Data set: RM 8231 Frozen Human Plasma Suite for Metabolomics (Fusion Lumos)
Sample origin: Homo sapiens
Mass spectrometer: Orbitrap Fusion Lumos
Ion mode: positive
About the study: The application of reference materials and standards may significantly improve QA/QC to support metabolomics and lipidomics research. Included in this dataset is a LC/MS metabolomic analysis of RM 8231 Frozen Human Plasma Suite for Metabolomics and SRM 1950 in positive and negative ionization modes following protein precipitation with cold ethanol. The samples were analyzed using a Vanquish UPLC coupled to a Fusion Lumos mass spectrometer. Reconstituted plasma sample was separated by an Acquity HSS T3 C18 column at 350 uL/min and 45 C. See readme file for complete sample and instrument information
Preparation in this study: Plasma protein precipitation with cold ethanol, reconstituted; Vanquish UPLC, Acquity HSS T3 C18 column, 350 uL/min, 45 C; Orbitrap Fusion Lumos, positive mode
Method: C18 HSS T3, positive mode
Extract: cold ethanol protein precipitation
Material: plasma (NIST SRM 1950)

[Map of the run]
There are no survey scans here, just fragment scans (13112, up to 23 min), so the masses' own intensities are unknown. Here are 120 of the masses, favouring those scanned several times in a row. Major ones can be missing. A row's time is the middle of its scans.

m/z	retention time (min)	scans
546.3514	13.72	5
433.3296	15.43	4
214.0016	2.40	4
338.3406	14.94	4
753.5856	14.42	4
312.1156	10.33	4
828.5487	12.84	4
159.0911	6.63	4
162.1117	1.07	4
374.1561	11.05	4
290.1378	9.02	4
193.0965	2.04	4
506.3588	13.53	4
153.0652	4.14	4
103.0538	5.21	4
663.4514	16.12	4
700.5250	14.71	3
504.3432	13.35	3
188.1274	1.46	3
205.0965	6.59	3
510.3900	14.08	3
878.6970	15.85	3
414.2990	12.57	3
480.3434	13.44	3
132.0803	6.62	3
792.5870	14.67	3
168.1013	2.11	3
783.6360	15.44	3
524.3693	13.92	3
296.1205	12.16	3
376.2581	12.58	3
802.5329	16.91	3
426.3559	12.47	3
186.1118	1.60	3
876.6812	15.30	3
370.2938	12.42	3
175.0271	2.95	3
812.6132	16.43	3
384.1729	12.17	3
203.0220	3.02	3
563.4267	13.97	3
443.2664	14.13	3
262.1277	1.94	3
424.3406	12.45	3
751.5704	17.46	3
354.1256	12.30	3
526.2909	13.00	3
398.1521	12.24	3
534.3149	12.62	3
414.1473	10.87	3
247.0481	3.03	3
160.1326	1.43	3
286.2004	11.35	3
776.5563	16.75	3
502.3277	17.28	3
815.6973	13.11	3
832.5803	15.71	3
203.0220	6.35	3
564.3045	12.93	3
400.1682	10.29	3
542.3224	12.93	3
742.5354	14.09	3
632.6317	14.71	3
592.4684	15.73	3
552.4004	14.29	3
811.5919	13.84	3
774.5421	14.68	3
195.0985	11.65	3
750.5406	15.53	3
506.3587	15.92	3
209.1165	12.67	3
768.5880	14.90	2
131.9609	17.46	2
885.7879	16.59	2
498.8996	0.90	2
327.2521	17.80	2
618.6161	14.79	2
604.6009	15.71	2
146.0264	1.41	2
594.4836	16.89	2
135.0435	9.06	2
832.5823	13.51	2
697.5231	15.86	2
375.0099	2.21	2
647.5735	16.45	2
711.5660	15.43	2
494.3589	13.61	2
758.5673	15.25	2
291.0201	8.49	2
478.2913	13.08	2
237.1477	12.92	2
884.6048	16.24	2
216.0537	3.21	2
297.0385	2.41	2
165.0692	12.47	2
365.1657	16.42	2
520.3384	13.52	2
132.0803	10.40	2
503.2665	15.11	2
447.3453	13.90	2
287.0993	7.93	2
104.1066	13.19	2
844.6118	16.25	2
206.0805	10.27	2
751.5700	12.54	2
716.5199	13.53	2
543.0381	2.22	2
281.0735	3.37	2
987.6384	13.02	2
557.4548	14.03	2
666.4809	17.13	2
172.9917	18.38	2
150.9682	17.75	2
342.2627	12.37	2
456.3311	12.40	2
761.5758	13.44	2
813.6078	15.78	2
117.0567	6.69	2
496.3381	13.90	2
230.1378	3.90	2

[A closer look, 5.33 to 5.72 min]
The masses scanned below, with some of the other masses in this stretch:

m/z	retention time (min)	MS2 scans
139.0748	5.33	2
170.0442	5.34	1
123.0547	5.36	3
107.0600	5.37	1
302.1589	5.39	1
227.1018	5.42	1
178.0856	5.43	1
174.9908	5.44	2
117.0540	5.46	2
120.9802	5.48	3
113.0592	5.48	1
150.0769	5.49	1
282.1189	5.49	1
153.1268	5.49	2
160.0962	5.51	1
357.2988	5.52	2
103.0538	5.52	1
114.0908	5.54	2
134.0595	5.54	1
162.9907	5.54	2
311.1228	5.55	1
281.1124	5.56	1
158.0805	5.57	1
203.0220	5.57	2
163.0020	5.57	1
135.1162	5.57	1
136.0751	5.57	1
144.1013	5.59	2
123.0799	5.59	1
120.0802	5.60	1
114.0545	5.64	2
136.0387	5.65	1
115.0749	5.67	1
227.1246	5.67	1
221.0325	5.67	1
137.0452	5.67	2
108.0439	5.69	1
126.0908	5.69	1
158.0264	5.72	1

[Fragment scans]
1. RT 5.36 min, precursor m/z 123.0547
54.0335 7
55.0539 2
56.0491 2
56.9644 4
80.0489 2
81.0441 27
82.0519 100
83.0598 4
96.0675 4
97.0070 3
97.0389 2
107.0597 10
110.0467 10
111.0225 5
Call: The ion is C6H7N2O+. (p = 0.97).
Fragment ions:
54.0335 C3H4N+ (C3H3NO lost)
81.0441 C4H5N2+ (C2H2O lost)

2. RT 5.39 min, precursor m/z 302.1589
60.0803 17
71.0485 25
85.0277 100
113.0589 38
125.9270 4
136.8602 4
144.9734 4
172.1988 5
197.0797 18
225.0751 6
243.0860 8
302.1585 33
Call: Level 3: CAR 7:2;O2 | C14H23NO6 | [M+H]+.
Fragment ions:
60.0803 C3H10N+
71.0485 C4H7O+
85.0277 C4H5O2+
113.0589 C6H9O2+ (C8H15NO4 lost)
197.0797 C10H13O4+ (C4H11NO2 lost)
225.0751 C11H13O5+
302.1585 C14H24NO6+ precursor

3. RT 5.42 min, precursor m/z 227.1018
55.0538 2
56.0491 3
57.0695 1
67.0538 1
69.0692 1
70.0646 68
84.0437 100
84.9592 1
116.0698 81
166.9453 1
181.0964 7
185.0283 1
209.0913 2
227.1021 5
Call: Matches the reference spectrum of PyroGlu-Pro. Formula C10H14N2O4, ion [M+H]+, structure C1CC(=O)NC1C(=O)N1CCCC1C(=O)O. Compound class: Organic acids and derivatives > Carboxylic acids and derivatives.
Fragment ions:
56.0491 C3H6N+ (C7H9NO4 lost)
70.0646 C4H8N+ pyrrolinium (proline/pyrrolidine immonium)
84.0437 C4H6NO+ (piece *C1CCC(=O)N1)
116.0698 C5H10NO2+ (C5H5NO2 lost)
181.0964 C9H13N2O2+ (CH2O2 lost)
209.0913 C10H13N2O3+ (H2O lost)
227.1021 C10H15N2O4+ precursor

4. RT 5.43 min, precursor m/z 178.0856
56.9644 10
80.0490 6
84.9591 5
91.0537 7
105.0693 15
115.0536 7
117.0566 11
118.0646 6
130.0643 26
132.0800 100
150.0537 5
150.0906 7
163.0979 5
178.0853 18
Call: The ion is C10H12NO2+. (p = 1.00).
Fragment ions:
80.0490 C5H6N+ (C5H6O2 lost)
91.0537 C7H7+ (C3H5NO2 lost)
105.0693 C8H9+ (C2H3NO2 lost)
115.0536 C9H7+ (CH5NO2 lost)
117.0566 C8H7N+•
118.0646 C8H8N+ (C2H4O2 lost)
130.0643 C9H8N+ (CH4O2 lost)
132.0800 C9H10N+ (CH2O2 lost)
150.0537 C8H8NO2+ (C2H4 lost)
150.0906 C9H12NO+ (CO lost)
178.0853 C10H12NO2+ precursor

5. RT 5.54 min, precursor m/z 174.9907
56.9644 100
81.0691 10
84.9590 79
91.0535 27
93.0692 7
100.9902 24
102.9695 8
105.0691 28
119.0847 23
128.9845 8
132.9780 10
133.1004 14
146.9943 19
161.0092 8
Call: Losses from the precursor: CO to 146.9943, C2H2O3 to 100.9902. No formula scored well. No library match.

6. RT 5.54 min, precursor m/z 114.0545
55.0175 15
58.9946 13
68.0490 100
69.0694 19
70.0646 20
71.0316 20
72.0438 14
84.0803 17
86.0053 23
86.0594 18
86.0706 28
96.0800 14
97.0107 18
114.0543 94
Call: Ion C5H8NO2+, likely [M+H]+ of C5H7NO2; structure open. (p = 0.86).
Fragment ions:
55.0175 C3H3O+ (C2H5NO lost)
68.0490 C4H6N+ (CH2O2 lost)
70.0646 C4H8N+ (CO2 lost)
72.0438 C3H6NO+ (C2H2O lost)
86.0594 C4H8NO+ (CO lost)
114.0543 C5H8NO2+ precursor

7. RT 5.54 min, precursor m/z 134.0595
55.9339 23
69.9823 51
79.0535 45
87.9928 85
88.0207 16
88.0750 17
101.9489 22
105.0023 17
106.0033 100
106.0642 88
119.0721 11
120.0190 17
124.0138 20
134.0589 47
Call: The ion is C8H8NO+. Another ion of the same compound would help confirm this.

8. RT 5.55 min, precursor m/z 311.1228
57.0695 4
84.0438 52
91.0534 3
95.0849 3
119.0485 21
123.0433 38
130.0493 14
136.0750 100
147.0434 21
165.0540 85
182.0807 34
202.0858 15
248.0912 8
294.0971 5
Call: Glutamyltyrosine, C14H18N2O6, [M+H]+, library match (level 2). SMILES NC(CCC(=O)NC(Cc1ccc(O)cc1)C(=O)O)C(=O)O. Compound class: Carboxylic acids and derivatives.
Fragment ions:
84.0438 C4H6NO+
91.0534 C7H7+ benzyl/tropylium
119.0485 C8H7O+ (C6H12N2O5 lost)
123.0433 C7H7O2+ (C7H12N2O4 lost)
130.0493 C5H8NO3+ (piece *C(=O)CCC(N)C(=O)O)
136.0750 C8H10NO+ tyrosine immonium
147.0434 C9H7O2+ (C5H12N2O4 lost)
165.0540 C9H9O3+ (piece *C(Cc1ccc(O)cc1)C(=O)O)
182.0807 C9H12NO3+ (piece *NC(Cc1ccc(O)cc1)C(=O)O)
202.0858 C12H12NO2+ (C2H7NO4 lost)

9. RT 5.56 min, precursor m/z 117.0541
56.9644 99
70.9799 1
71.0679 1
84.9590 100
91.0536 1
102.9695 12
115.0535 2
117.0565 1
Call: Tentative composition C5H9O3+. The call may need more than this one scan. Some main peaks are unassigned, so the spectrum may be mixed.

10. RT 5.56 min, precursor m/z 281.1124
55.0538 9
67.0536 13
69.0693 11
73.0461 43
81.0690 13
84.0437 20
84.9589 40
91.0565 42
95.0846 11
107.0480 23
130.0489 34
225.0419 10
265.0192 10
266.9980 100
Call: Reads as metal adduct ion. (p = 0.89)

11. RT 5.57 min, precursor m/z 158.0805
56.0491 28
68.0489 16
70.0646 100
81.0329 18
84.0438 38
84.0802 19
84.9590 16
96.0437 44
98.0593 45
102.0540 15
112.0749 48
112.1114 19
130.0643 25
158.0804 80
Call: Ion C7H12NO3+, likely [M+H]+ of C7H11NO3; structure open. (p = 0.76).
Fragment ions:
56.0491 C3H6N+ (C4H6O3 lost)
68.0489 C4H6N+ (C3H6O3 lost)
70.0646 C4H8N+ (C3H4O3 lost)
81.0329 C5H5O+ (C2H7NO2 lost)
84.0438 C4H6NO+ (C3H6O2 lost)
84.0802 C5H10N+ (C2H2O3 lost)
96.0437 C5H6NO+ (C2H6O2 lost)
98.0593 C5H8NO+ (C2H4O2 lost)
102.0540 C4H8NO2+ (C3H4O lost)
112.0749 C6H10NO+ (CH2O2 lost)
158.0804 C7H12NO3+ precursor

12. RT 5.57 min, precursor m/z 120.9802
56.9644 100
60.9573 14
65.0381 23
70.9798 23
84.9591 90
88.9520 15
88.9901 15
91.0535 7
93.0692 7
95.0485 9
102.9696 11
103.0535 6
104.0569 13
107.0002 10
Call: Likely calcium adduct ion: CaCH5O4+. (p = 0.56)

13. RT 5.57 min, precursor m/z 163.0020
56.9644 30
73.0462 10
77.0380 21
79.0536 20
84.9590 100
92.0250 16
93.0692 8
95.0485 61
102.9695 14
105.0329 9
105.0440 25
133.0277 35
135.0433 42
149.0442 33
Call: Likely calcium adduct ion: CaC2H7N2O4+. (p = 0.62)

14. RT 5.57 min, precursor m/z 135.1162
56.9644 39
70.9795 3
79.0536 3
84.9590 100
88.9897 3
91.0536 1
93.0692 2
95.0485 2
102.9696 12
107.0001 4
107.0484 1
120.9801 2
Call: Tentative composition C10H15+. Another ion of the same compound would help confirm this. Some main peaks are unassigned, so the spectrum may be mixed.

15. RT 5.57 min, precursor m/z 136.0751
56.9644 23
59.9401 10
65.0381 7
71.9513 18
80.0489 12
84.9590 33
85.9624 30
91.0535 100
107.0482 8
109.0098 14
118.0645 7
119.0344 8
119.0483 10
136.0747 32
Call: The ion is C8H10NO+.

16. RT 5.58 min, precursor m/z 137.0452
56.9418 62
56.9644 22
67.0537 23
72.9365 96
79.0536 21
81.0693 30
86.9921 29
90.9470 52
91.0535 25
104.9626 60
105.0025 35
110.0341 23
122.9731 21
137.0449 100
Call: The ion is C5H5N4O+. Some main peaks are unassigned, so the spectrum may be mixed.

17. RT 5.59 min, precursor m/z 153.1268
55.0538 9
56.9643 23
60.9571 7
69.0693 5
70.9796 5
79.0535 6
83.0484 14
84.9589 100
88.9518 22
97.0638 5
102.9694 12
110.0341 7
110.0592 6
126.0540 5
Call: Ion C10H17O+, likely [M+H]+ of C10H16O; structure open. Some main peaks are unassigned, so the spectrum may be mixed.

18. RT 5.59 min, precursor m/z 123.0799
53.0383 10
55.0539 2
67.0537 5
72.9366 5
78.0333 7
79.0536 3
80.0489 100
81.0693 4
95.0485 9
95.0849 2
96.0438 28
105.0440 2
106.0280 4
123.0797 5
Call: Tentative composition C8H11O+. Another ion of the same compound would help confirm this. Some main peaks are unassigned, so the spectrum may be mixed.

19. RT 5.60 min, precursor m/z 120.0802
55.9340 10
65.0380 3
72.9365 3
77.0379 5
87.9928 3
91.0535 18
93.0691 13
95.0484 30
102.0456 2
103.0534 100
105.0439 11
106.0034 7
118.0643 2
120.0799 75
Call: The ion is C8H10N+. (p = 1.00).
Fragment ions:
77.0379 C6H5+ (C2H5N lost)
91.0535 C7H7+ (CH3N lost)
93.0691 C7H9+ (HCN lost)
103.0534 C8H7+ (NH3 lost)
120.0799 C8H10N+ precursor

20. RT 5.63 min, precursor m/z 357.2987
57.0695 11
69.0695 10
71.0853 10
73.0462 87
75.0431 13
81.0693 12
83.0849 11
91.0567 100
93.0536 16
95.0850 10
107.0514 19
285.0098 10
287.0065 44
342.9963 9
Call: Tentative composition C21H41O4+. Some main peaks are unassigned, so the spectrum may be mixed.

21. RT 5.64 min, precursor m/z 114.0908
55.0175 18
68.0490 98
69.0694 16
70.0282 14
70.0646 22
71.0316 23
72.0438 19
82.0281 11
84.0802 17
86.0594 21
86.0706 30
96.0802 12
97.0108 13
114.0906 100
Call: Ion C6H12NO+, likely [M+H]+ of C6H11NO; structure open. (p = 0.72).
Fragment ions:
55.0175 C3H3O+ (C3H9N lost)
68.0490 C4H6N+ (C2H6O lost)
69.0694 C5H9+ (CH3NO lost)
70.0282 C3H4NO+ (C3H8 lost)
70.0646 C4H8N+ (C2H4O lost)
72.0438 C3H6NO+ (C3H6 lost)
84.0802 C5H10N+ (CH2O lost)
86.0594 C4H8NO+ (C2H4 lost)
96.0802 C6H10N+ (H2O lost)
114.0906 C6H12NO+ precursor
Possible structures for C6H11NO [M+H]+ (probability):
0.33 Caprolactam, OC1=NCCCCC1
0.05 2-imino-4-methylpentanal, CC(C)CC(=N)C=O
0.05 2-iminohexanal, CCCCC(=N)C=O
0.57 other

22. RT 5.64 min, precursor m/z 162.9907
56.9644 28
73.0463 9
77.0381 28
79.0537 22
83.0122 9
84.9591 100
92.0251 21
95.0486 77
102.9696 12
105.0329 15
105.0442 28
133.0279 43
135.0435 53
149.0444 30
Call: Likely calcium adduct ion: CaC3H7O5+. (p = 0.51)

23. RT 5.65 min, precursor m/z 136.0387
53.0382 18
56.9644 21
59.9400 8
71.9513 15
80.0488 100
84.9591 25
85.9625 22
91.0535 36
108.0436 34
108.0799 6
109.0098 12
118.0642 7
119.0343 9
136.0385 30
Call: Likely 5-Aminosalicylic acid, Nc1ccc(O)c(C(=O)O)c1 or a close isomer (C7H7NO3, [M+H-H2O]+). (p = 0.82).
Fragment ions:
53.0382 C4H5+ (C3HNO2 lost)
80.0488 C5H6N+ (C2O2 lost)
108.0436 C6H6NO+ (CO lost)
136.0385 C7H6NO2+ precursor
Possible structures for C7H7NO3 [M+H-H2O]+ (probability):
0.29 5-Aminosalicylic acid, Nc1ccc(O)c(C(=O)O)c1
0.06 3-aminosalicylic acid, Nc1cccc(C(=O)O)c1O
0.05 4-aminosalicylic acid, Nc1ccc(C(=O)O)c(O)c1
0.60 other

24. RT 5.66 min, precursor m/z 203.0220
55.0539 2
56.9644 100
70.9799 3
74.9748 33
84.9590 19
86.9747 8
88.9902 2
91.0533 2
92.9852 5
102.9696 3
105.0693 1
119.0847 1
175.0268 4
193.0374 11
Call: Likely calcium adduct ion: CaC6H11O5+. (p = 0.77)

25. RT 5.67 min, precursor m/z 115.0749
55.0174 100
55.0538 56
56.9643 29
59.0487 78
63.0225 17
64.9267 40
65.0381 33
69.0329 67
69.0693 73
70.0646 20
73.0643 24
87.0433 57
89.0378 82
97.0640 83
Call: Losses from the precursor: H2O to 97.0640, C2H4 to 87.0433, CH2O2 to 69.0693, C2H6O to 69.0329. Low-mass fragments fit 97.0640 C6H9O+, 87.0433 C4H7O2+, 73.0643 C4H9O+, 70.0646 C4H8N+, 69.0693 C5H9+, 69.0329 C4H5O+, 59.0487 C3H7O+, 55.0538 C4H7+, 55.0174 C3H3O+. Commonly read as 70.0646 (proline immonium), though other structures fit. No formula scored well. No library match.

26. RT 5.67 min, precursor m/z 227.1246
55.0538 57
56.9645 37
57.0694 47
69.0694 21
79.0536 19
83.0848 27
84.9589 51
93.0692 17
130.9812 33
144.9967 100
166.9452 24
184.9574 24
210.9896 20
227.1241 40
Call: Tentative composition C10H20NaO4+. This scan alone may not settle the call.

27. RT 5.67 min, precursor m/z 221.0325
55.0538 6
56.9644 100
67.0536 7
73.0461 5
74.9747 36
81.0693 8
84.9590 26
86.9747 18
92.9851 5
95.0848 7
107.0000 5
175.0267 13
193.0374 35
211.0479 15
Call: Likely calcium adduct ion: CaC6H13O6+. (p = 0.69)

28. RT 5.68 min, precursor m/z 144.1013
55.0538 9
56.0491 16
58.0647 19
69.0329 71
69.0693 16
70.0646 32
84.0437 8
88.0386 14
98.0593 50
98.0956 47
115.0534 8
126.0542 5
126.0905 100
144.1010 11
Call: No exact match. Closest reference: 1-(2-Hydroxyethyl)pyrrolidin-2-one, O=C1CCCN1CCO ([M+H]+ 130.0863), shifted by +14.0157 (+CH2). Ion C7H14NO2+, neutral C7H13NO2. The scaffold is a hypothesis.
Fragment ions:
55.0538 C4H7+ (C3H7NO2 lost)
56.0491 C3H6N+ (C4H8O2 lost)
58.0647 C3H8N+ (C4H6O2 lost)
69.0329 C4H5O+ (C3H9NO lost)
69.0693 C5H9+ (C2H5NO2 lost)
70.0646 C4H8N+ (C3H6O2 lost)
98.0956 C6H12N+ (CH2O2 lost)
126.0905 C7H12NO+ (H2O lost)
144.1010 C7H14NO2+ precursor

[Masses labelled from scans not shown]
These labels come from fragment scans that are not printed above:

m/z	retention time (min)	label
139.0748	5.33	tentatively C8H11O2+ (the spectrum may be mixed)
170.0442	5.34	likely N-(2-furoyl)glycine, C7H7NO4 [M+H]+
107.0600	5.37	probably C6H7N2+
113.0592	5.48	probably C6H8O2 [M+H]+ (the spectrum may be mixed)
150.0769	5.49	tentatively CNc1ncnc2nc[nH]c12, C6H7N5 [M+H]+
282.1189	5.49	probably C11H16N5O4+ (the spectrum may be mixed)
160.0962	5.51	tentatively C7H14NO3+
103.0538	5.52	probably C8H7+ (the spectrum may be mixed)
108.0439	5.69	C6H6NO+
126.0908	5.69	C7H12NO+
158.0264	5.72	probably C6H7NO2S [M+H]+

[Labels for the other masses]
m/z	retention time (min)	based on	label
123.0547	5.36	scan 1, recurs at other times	C6H7N2O+ (perhaps background, or a peak's tail)
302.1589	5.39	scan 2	CAR 7:2;O2, C14H23NO6 [M+H]+
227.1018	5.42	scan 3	putatively PyroGlu-Pro, C10H14N2O4 [M+H]+
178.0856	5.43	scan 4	C10H12NO2+
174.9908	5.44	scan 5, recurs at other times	unlabelled (perhaps background, or a peak's tail)
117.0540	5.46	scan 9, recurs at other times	tentatively C5H9O3+ (the spectrum may be mixed) (perhaps background, or a peak's tail)
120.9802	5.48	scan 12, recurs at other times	probably a calcium adduct ion (perhaps background, or a peak's tail)
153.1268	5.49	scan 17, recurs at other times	probably C10H16O [M+H]+ (the spectrum may be mixed) (perhaps background, or a peak's tail)
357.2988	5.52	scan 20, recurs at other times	tentatively C21H41O4+ (the spectrum may be mixed) (perhaps background, or a peak's tail)
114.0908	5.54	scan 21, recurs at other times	probably C6H11NO [M+H]+ (perhaps background, or a peak's tail)
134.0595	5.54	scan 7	probably C8H8NO+
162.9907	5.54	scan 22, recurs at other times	probably a calcium adduct ion (perhaps background, or a peak's tail)
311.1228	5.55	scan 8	putatively Glutamyltyrosine, C14H18N2O6 [M+H]+
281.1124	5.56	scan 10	probably a metal adduct ion
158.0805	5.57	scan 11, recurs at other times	probably C7H11NO3 [M+H]+ (perhaps background, or a peak's tail)
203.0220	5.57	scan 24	probably a calcium adduct ion
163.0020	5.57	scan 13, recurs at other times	probably a calcium adduct ion (perhaps background, or a peak's tail)
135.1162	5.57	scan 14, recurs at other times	tentatively C10H15+ (the spectrum may be mixed) (perhaps background, or a peak's tail)
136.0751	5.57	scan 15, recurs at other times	probably C8H10NO+ (perhaps background, or a peak's tail)
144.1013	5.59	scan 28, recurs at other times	probably C7H13NO2 [M+H]+ (perhaps background, or a peak's tail)
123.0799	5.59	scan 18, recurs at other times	tentatively C8H11O+ (the spectrum may be mixed) (perhaps background, or a peak's tail)
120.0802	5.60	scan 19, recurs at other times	C8H10N+ (perhaps background, or a peak's tail)
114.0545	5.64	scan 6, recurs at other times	probably C5H7NO2 [M+H]+ (perhaps background, or a peak's tail)
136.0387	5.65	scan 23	likely 5-Aminosalicylic acid or an isomer, C7H7NO3 [M+H-H2O]+
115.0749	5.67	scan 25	unlabelled
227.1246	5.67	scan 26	tentatively C10H20NaO4+
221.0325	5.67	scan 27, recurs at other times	probably a calcium adduct ion (perhaps background, or a peak's tail)
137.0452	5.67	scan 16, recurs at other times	probably C5H5N4O+ (the spectrum may be mixed) (perhaps background, or a peak's tail)